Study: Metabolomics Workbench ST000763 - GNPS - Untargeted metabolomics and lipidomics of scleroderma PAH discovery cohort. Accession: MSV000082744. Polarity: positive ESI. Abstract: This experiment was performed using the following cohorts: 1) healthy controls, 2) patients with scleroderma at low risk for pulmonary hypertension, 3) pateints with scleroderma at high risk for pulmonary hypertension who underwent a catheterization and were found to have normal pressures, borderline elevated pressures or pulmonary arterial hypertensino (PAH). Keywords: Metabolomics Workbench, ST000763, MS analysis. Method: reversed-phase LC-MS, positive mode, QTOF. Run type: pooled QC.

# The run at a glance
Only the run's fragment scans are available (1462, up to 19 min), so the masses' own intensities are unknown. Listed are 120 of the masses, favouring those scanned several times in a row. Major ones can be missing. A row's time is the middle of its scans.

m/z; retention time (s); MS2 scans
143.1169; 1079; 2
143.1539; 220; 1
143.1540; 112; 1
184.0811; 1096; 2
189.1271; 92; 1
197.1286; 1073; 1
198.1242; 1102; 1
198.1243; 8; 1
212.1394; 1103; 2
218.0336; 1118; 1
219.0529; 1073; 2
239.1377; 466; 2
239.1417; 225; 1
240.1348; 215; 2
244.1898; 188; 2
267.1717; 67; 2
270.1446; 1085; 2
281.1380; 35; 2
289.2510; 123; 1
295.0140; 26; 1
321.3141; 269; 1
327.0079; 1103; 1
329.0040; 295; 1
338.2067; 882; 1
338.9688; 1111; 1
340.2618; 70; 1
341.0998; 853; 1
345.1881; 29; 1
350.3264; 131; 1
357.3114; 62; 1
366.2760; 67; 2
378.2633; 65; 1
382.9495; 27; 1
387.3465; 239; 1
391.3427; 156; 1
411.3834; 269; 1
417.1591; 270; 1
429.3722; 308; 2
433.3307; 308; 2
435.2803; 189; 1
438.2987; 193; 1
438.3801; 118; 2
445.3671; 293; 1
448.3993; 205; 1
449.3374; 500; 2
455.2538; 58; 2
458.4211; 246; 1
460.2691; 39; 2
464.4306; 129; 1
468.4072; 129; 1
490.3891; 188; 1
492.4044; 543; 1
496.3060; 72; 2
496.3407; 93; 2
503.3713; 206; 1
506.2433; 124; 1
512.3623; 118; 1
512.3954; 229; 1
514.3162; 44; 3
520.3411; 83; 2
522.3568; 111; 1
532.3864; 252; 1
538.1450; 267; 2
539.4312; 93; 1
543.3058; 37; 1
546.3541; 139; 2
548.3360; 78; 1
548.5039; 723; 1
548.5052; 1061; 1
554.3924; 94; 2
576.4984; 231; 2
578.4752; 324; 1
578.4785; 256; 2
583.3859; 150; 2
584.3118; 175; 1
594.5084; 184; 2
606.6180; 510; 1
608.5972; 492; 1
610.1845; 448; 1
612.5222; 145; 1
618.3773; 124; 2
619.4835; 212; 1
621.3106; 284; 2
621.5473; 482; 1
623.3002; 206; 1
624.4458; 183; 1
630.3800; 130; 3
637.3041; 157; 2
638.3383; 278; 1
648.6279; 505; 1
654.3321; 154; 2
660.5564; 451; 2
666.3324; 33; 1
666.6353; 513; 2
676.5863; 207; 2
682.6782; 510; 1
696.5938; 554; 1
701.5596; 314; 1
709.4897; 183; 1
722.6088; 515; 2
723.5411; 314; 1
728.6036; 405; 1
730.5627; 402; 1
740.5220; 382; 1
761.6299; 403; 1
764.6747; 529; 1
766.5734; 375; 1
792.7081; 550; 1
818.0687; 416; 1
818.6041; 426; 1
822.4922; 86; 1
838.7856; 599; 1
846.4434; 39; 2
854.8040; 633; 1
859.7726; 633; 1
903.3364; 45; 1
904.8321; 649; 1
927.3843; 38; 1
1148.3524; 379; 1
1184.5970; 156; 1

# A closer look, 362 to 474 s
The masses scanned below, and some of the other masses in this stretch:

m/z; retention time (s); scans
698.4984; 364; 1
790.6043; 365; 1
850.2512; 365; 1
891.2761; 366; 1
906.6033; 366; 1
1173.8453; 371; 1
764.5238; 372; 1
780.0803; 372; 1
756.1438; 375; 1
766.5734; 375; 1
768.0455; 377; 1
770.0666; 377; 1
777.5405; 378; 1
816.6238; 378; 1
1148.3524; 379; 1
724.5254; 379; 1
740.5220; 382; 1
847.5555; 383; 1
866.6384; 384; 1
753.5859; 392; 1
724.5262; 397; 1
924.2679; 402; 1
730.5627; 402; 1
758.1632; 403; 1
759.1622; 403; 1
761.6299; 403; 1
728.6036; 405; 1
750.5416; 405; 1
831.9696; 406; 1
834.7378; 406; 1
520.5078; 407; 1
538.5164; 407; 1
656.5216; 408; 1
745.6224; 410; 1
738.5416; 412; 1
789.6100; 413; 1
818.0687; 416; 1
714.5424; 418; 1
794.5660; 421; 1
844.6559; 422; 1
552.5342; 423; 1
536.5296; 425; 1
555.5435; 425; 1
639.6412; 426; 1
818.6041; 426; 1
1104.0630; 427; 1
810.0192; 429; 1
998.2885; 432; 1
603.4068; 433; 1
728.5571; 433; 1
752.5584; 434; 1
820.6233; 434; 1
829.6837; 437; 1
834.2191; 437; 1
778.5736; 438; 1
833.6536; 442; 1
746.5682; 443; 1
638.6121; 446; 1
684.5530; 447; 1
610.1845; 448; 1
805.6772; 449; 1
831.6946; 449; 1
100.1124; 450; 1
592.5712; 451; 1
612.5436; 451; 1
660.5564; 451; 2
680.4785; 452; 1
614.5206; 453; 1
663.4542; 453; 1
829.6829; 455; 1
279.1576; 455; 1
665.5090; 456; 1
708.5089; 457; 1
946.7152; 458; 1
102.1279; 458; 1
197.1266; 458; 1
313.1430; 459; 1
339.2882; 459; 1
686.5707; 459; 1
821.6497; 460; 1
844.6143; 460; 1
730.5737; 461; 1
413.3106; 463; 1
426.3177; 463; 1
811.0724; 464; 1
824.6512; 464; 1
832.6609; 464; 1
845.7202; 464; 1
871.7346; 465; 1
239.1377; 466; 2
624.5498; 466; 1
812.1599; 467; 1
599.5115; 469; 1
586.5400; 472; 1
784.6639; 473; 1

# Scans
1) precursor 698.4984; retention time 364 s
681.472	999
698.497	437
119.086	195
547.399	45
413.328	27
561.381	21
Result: Ion formula probably C42H68NO7+. Estimated probability 0.58.
Fragment ions: 119.086: C9H11+; 547.399: C33H55O6+ (loss of C9H13NO); 681.472: C42H65O7+ (loss of NH3); 698.497: C42H68NO7+ (precursor)

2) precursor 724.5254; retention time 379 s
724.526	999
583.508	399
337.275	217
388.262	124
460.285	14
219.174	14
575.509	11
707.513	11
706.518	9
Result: A weak lead: PE O-36:5, C41H74NO7P, [M+H]+. Estimated probability 0.60.
Fragment ions: 337.275: C21H37O3+; 583.508: C39H67O3+ (loss of C2H8NO4P); 724.526: C41H75NO7P+ (precursor)

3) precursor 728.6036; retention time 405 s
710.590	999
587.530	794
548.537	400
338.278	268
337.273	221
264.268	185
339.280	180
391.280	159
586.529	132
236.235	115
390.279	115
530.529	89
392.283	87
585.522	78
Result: Ion C42H82NO8+, likely [M+H]+ of C42H81NO8; structure open.

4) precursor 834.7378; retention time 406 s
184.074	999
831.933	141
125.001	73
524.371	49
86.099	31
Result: Ion C47H101N3O6P+, likely [M+NH4]+ of C47H97N2O6P; structure open. Estimated probability 0.78.
Fragment ions: 125.001: C2H6O4P+; 184.074: C5H15NO4P+

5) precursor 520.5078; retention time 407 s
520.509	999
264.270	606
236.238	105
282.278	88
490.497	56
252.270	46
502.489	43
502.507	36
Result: The ion is C34H66NO2+. Estimated probability 1.00. Likely class: Sphingolipids.
Fragment ions: 236.238: C16H30N+; 252.270: C17H34N+; 264.270: C18H34N+; 282.278: C18H36NO+; 490.497: C33H64NO+ (loss of CH2O); 520.509: C34H66NO2+ (precursor)

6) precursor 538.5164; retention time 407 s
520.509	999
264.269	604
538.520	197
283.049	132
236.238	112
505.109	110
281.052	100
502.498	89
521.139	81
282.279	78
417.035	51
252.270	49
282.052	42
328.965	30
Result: Cer 18:1;O2/16:0, C34H67NO3, [M+H]+; ceramide by its class-specific fragments.
Fragment ions: 236.238: C16H30N+; 252.270: C17H34N+; 264.269: C18H34N+; 282.279: C18H36NO+; 502.498: C34H64NO+ (loss of 2 H2O); 520.509: C34H66NO2+ (loss of H2O); 538.520: C34H68NO3+ (precursor)

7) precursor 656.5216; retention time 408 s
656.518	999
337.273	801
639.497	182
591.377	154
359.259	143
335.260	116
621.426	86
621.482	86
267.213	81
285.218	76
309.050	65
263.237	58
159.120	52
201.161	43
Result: Precursor loses NH3 to 639.497. Candidate ion formulas, none certain: C36H70N3O7+ 0.62. The first would be C36H66N2O7 as [M+NH4]+. Under C36H70N3O7+: assigned ions: 639.497 C36H67N2O7+, 621.482 C36H65N2O6+, 359.259 C23H35O3+, 337.273 C21H37O3+, 335.260 C21H35O3+, 285.218 C15H29N2O3+, 263.237 C18H31O+, 201.161 C10H21N2O2+. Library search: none.

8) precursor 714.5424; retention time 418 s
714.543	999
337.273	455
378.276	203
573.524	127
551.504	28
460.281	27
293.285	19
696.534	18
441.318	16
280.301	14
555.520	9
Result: Ion formula probably C40H77NO7P+.
Fragment ions: 293.285: C20H37O+; 337.273: C21H37O3+; 378.276: C19H41NO4P+; 460.281: C23H43NO6P+; 551.504: C35H67O4+ (loss of C5H10NO3P); 573.524: C38H69O3+ (loss of C2H8NO4P); 714.543: C40H77NO7P+ (precursor)

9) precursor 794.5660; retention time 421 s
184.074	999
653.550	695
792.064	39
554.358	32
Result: Ion formula probably C45H81NO8P+. Estimated probability 0.82.
Fragment ions: 184.074: C5H15NO4P+; 653.550: C43H73O4+ (loss of C2H8NO4P)

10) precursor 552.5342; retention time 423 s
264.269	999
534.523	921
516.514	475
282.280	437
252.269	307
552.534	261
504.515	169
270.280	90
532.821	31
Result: ceramide; Cer 18:1;O2/17:0; C35H69NO3; [M+H]+.
Fragment ions: 252.269: C17H34N+; 264.269: C18H34N+; 270.280: C17H36NO+; 282.280: C18H36NO+; 504.515: C34H66NO+ (loss of CH4O2); 516.514: C35H66NO+ (loss of 2 H2O); 534.523: C35H68NO2+ (loss of H2O); 552.534: C35H70NO3+ (precursor)

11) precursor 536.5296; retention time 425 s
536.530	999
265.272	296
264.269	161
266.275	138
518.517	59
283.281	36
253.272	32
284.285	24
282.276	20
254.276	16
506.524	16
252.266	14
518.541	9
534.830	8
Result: Ion formula probably C35H68NO2+. What was isolated is the M+2 isotope of that ion.

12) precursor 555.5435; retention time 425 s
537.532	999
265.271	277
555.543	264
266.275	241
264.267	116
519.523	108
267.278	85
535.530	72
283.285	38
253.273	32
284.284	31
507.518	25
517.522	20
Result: Precursor loses H2O to 537.532, 2 H2O to 519.523. No formula scored well. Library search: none.

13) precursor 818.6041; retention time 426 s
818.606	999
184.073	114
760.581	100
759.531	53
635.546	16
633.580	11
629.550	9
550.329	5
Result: Likely the lipid PC O-40:7 (C48H84NO7P, [M+H]+). Estimated probability 0.83.
Fragment ions: 184.073: C5H15NO4P+; 550.329: C30H49NO6P+; 629.550: C41H73O4+ (loss of C7H12NO3P); 633.580: C41H77O4+ (loss of C7H8NO3P); 759.531: C45H76O7P+ (loss of C3H9N); 760.581: C46H81O6P+•; 818.606: C48H85NO7P+ (precursor)

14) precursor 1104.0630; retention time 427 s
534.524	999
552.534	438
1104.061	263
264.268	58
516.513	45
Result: Elutes with scan 10, and together they fit one molecule, C35H69NO3, as [M+H]+ there and [2M+H]+ here. The ion is then C70H139N2O6+.

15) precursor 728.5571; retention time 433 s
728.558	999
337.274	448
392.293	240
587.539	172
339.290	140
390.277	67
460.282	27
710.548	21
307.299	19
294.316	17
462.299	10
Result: A weak lead: PE O-36:3, C41H78NO7P, [M+H]+. Estimated probability 0.52.
Fragment ions: 307.299: C21H39O+; 337.274: C21H37O3+; 339.290: C21H39O3+; 390.277: C20H41NO4P+; 392.293: C20H43NO4P+; 460.282: C23H43NO6P+; 587.539: C39H71O3+ (loss of C2H8NO4P); 710.548: C41H77NO6P+ (loss of H2O); 728.558: C41H79NO7P+ (precursor)

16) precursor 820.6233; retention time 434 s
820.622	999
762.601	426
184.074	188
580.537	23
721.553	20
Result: Ion formula probably C48H87NO7P+.

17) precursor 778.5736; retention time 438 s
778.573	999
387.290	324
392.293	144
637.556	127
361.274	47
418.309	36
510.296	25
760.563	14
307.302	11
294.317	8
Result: A weak lead: PE O-40:6, C45H80NO7P, [M+H]+. Estimated probability 0.55.
Fragment ions: 361.274: C23H37O3+; 387.290: C25H39O3+; 392.293: C20H43NO4P+; 510.296: C27H45NO6P+; 637.556: C43H73O3+ (loss of C2H8NO4P); 760.563: C45H79NO6P+ (loss of H2O); 778.573: C45H81NO7P+ (precursor)

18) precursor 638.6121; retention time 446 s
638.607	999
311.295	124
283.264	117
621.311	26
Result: Ion formula probably C40H80NO4+. Estimated probability 0.62.
Fragment ions: 283.264: C18H35O2+; 311.295: C20H39O2+; 638.607: C40H80NO4+ (precursor)

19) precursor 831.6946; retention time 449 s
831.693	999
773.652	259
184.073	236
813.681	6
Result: Likely the lipid SM 42:1;O3 (C47H95N2O7P, [M+H]+). A better scan would help confirm this. Estimated probability 0.77.
Fragment ions: 184.073: C5H15NO4P+; 773.652: C44H90N2O6P+ (loss of C3H6O); 831.693: C47H96N2O7P+ (precursor)

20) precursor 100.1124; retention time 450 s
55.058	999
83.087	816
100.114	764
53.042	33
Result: The ion is C6H14N+.

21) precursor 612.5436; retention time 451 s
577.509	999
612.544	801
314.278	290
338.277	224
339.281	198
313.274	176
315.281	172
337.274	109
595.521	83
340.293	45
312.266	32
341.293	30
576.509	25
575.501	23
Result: Precursor loses H2O + NH3 to 577.509. Candidate ion formulas, none certain: C39H70N3O2+ 0.53. Under C39H70N3O2+: assigned ions: 595.521 C39H67N2O2+, 577.509 C39H65N2O+, 339.281 C23H35N2+, 315.281 C21H35N2+. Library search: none.

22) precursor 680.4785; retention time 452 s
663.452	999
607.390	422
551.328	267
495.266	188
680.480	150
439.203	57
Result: Likely Tris(2,4-di-tert-butylphenyl)phosphate, CC(C)(C)c1ccc(OP(=O)(Oc2ccc(C(C)(C)C)cc2C(C)(C)C)Oc2ccc(C(C)(C)C)cc2C(C)(C)C)c(C(C)(C)C)c1 (C42H63O4P, [M+NH4]+). Estimated probability 0.73.
Ranked candidates for C42H63O4P [M+NH4]+: 73% Tris(2,4-di-tert-butylphenyl)phosphate, CC(C)(C)c1ccc(OP(=O)(Oc2ccc(C(C)(C)C)cc2C(C)(C)C)Oc2ccc(C(C)(C)C)cc2C(C)(C)C)c(C(C)(C)C)c1; 4% tris(3,5-ditert-butylphenyl) phosphate, CC(C)(C)c1cc(OP(=O)(Oc2cc(C(C)(C)C)cc(C(C)(C)C)c2)Oc2cc(C(C)(C)C)cc(C(C)(C)C)c2)cc(C(C)(C)C)c1; 23% not listed
Fragment ions: 439.203: C26H32O4P+; 495.266: C30H40O4P+ (loss of C12H27N); 551.328: C34H48O4P+ (loss of C8H19N); 607.390: C38H56O4P+ (loss of C4H11N); 663.452: C42H64O4P+ (loss of NH3); 680.480: C42H67NO4P+ (precursor)

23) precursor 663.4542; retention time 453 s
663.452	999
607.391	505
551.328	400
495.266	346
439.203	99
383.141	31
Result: Comes out with scan 22, and together they fit one molecule, C42H63O4P, as [M+NH4]+ there and [M+H]+ here. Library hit: Tris(2,4-di-tert-butylphenyl)phosphate; C42H63O4P; [M+H]+; CC(C)(C)c1ccc(OP(=O)(Oc2ccc(C(C)(C)C)cc2C(C)(C)C)Oc2ccc(C(C)(C)C)cc2C(C)(C)C)c(C(C)(C)C)c1.
Fragment ions: 383.141: C22H24O4P+; 439.203: C26H32O4P+; 495.266: C30H40O4P+ (loss of C12H24); 551.328: C34H48O4P+ (loss of C8H16); 607.391: C38H56O4P+ (loss of C4H8); 663.452: C42H64O4P+ (precursor)

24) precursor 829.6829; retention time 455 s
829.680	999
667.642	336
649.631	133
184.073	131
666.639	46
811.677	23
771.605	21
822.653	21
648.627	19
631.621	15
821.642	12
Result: A weak lead: SM 42:2;O3, C47H93N2O7P, [M+H]+. A better scan would help confirm this. Estimated probability 0.54.
Fragment ions: 184.073: C5H15NO4P+; 631.621: C46H79+; 648.627: C42H82NO3+ (loss of C5H12NO4P); 649.631: C46H81O+; 666.639: C42H84NO4+ (loss of C5H10NO3P); 667.642: C46H83O2+; 771.605: C43H84N2O7P+ (loss of C4H10); 829.680: C47H94N2O7P+ (precursor)

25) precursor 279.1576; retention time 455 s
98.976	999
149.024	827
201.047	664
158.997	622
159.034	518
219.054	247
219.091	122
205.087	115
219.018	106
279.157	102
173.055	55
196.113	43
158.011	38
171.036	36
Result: Reads as calcium adduct ion (CaC10H27N2O4+). Estimated probability 0.73.

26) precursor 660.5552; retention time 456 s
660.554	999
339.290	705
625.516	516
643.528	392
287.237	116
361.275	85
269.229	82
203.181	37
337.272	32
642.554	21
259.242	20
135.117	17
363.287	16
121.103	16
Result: Ion C41H74NO5+, likely [M+NH4]+ of C41H70O5; structure open. Estimated probability 0.99.
Fragment ions: 203.181: C15H23+; 287.237: C20H31O+; 339.290: C21H39O3+; 361.275: C23H37O3+; 643.528: C41H71O5+ (loss of NH3); 660.554: C41H74NO5+ (precursor)

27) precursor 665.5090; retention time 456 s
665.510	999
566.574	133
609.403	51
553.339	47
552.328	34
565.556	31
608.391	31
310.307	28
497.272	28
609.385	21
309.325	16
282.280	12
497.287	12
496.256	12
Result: The ion is C41H70NaO5+. This ion alone may not settle the call.

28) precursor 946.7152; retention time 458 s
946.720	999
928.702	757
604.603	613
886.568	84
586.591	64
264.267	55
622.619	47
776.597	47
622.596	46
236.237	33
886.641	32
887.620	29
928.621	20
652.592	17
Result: The ion is C52H100NO13+. A better scan would help confirm this.

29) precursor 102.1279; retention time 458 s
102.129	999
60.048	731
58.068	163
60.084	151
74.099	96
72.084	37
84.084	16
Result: Ion formula probably C6H16N+.

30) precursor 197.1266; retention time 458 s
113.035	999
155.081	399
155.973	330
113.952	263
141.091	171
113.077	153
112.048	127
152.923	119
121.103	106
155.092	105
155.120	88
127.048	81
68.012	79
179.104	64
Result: Precursor loses C3H6 to 155.081. Small ions: 155.092 C6H11N4O+, 113.035 C4H5N2O2+. No formula scored well. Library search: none.

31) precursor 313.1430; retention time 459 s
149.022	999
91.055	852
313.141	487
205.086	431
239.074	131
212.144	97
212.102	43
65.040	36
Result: The ion is C19H21O4+. Estimated probability 0.98. Likely class: Benzene and substituted derivatives. A better scan would help confirm this.
Fragment ions: 91.055: C7H7+; 205.086: C12H13O3+ (loss of C7H8O); 313.141: C19H21O4+ (precursor)

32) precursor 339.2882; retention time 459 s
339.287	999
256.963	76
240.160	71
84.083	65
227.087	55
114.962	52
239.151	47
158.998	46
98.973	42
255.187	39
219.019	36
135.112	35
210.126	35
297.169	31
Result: Small ions: 135.112 C5H15N2O2+. No formula scored well. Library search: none.

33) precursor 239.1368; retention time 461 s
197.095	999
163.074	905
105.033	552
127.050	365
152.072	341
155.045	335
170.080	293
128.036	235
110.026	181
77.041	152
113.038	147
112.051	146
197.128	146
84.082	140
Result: Precursor loses C2H2O to 197.128. Small ions: 127.050 C5H7N2O2+, 84.082 C5H10N+. No formula scored well. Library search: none.

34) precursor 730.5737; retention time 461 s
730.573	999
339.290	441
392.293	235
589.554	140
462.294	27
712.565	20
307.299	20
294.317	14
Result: A weak lead: PE O-36:2, C41H80NO7P, [M+H]+. Estimated probability 0.55.
Fragment ions: 307.299: C21H39O+; 339.290: C21H39O3+; 589.554: C39H73O3+ (loss of C2H8NO4P); 712.565: C41H79NO6P+ (loss of H2O); 730.573: C41H81NO7P+ (precursor)

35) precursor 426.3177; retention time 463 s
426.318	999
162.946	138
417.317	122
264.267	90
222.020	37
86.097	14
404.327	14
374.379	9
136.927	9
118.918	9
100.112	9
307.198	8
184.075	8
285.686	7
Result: Precursor loses C6H10O5 to 264.267. Small ions: 100.112 C6H14N+, 86.097 C5H12N+. No formula scored well. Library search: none.

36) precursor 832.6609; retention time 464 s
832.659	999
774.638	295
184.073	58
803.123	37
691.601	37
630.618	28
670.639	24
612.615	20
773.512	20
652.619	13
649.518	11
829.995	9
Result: Likely the lipid HexCer 42:2;O2 (C48H91NO8, [M+Na]+). This ion alone may not settle the call. Estimated probability 0.76.

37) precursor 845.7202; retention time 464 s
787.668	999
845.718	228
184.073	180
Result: Ion formula probably C48H97N2O9+. This ion alone may not settle the call. Estimated probability 0.61.
Fragment ions: 787.668: C46H91O9+ (loss of C2H6N2); 845.718: C48H97N2O9+ (precursor)

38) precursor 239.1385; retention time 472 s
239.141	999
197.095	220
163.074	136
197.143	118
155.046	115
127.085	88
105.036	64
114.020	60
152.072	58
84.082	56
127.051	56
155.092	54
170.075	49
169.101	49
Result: Ion formula probably C12H19N2O3+. This ion alone may not settle the call.

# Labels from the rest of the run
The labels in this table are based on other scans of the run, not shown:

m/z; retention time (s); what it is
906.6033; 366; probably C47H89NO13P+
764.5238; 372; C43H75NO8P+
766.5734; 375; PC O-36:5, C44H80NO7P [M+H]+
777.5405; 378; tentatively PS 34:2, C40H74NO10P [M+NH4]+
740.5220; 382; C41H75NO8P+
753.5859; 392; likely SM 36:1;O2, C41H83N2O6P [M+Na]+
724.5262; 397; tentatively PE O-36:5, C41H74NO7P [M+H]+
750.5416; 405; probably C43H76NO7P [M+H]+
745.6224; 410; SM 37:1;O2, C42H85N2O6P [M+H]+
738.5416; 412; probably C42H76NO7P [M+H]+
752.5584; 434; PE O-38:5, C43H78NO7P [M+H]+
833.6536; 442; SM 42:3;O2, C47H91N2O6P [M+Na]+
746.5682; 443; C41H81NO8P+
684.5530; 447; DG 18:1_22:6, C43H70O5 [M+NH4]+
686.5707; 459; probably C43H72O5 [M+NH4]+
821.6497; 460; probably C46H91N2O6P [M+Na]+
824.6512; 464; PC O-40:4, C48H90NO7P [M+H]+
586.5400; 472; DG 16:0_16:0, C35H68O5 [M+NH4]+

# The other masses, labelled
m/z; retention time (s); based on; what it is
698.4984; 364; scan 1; tentatively C42H68NO7+
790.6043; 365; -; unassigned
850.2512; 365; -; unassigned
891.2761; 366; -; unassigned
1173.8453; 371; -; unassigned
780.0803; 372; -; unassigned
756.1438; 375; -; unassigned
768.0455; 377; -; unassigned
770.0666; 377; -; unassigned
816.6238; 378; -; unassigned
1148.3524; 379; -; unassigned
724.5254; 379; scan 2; tentatively PE O-36:5, C41H74NO7P [M+H]+
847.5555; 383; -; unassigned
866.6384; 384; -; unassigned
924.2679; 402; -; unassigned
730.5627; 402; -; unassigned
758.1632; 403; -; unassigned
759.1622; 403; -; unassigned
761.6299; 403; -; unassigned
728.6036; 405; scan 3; probably C42H81NO8 [M+H]+
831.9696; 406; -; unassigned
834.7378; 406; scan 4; probably C47H97N2O6P [M+NH4]+
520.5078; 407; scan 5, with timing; probably [M+H-H2O]+ of the molecule that gives 538.5164 (Cer 18:1;O2/16:0)
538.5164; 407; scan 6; Cer 18:1;O2/16:0, C34H67NO3 [M+H]+
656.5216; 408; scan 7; unassigned
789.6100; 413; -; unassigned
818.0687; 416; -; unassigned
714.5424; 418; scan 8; tentatively C40H77NO7P+
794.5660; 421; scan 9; tentatively C45H81NO8P+
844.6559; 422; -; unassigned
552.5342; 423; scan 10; Cer 18:1;O2/17:0, C35H69NO3 [M+H]+
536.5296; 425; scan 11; perhaps an isotope peak of C35H68NO2+
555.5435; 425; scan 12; unassigned
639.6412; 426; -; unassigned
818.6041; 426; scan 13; likely PC O-40:7, C48H84NO7P [M+H]+
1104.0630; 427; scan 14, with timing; probably [2M+H]+ of the molecule that gives 552.5342 (Cer 18:1;O2/17:0)
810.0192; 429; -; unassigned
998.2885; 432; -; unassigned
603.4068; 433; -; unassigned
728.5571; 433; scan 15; tentatively PE O-36:3, C41H78NO7P [M+H]+
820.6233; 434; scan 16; tentatively C48H87NO7P+
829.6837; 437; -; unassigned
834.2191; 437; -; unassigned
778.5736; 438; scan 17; tentatively PE O-40:6, C45H80NO7P [M+H]+
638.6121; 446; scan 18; tentatively C40H80NO4+
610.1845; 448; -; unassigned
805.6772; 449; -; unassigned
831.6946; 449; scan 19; likely SM 42:1;O3, C47H95N2O7P [M+H]+
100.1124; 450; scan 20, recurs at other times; probably C6H14N+ (perhaps background, or a peak's tail)
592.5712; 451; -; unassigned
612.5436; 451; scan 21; unassigned
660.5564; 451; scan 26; probably C41H70O5 [M+NH4]+
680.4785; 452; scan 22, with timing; probably [M+NH4]+ of the molecule that gives 663.4542 (putatively Tris(2,4-di-tert-butylphenyl)phosphate), usually a lab contaminant
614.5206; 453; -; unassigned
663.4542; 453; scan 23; putatively Tris(2,4-di-tert-butylphenyl)phosphate, C42H63O4P [M+H]+, usually a lab contaminant
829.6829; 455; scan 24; tentatively SM 42:2;O3, C47H93N2O7P [M+H]+
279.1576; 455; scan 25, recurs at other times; probably a calcium adduct ion (perhaps background, or a peak's tail)
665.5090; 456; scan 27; probably C41H70NaO5+
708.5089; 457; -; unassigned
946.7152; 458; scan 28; probably C52H100NO13+
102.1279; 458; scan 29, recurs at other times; tentatively C6H16N+ (perhaps background, or a peak's tail)
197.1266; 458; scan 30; unassigned
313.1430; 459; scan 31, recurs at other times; probably C19H21O4+ (perhaps background, or a peak's tail)
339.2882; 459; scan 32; unassigned
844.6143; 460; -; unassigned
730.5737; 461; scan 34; tentatively PE O-36:2, C41H80NO7P [M+H]+
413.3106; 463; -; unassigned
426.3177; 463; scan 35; unassigned
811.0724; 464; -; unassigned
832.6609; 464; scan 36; likely HexCer 42:2;O2, C48H91NO8 [M+Na]+
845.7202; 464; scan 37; tentatively C48H97N2O9+
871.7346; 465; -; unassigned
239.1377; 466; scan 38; tentatively C12H19N2O3+
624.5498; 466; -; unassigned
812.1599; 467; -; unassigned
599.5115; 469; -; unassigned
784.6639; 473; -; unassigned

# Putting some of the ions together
- At 407 s, 2 masses probably come from one molecule, Cer 18:1;O2/16:0 (C34H67NO3): 538.5164 [M+H]+ and 520.5078 [M+H-H2O]+.
- At 423 s, 2 masses probably come from one molecule, Cer 18:1;O2/17:0 (C35H69NO3): 552.5342 [M+H]+ and 1104.0630 [2M+H]+.
- At 453 s, 2 masses probably come from one molecule, putatively Tris(2,4-di-tert-butylphenyl)phosphate (C42H63O4P), usually a lab contaminant: 663.4542 [M+H]+ and 680.4785 [M+NH4]+.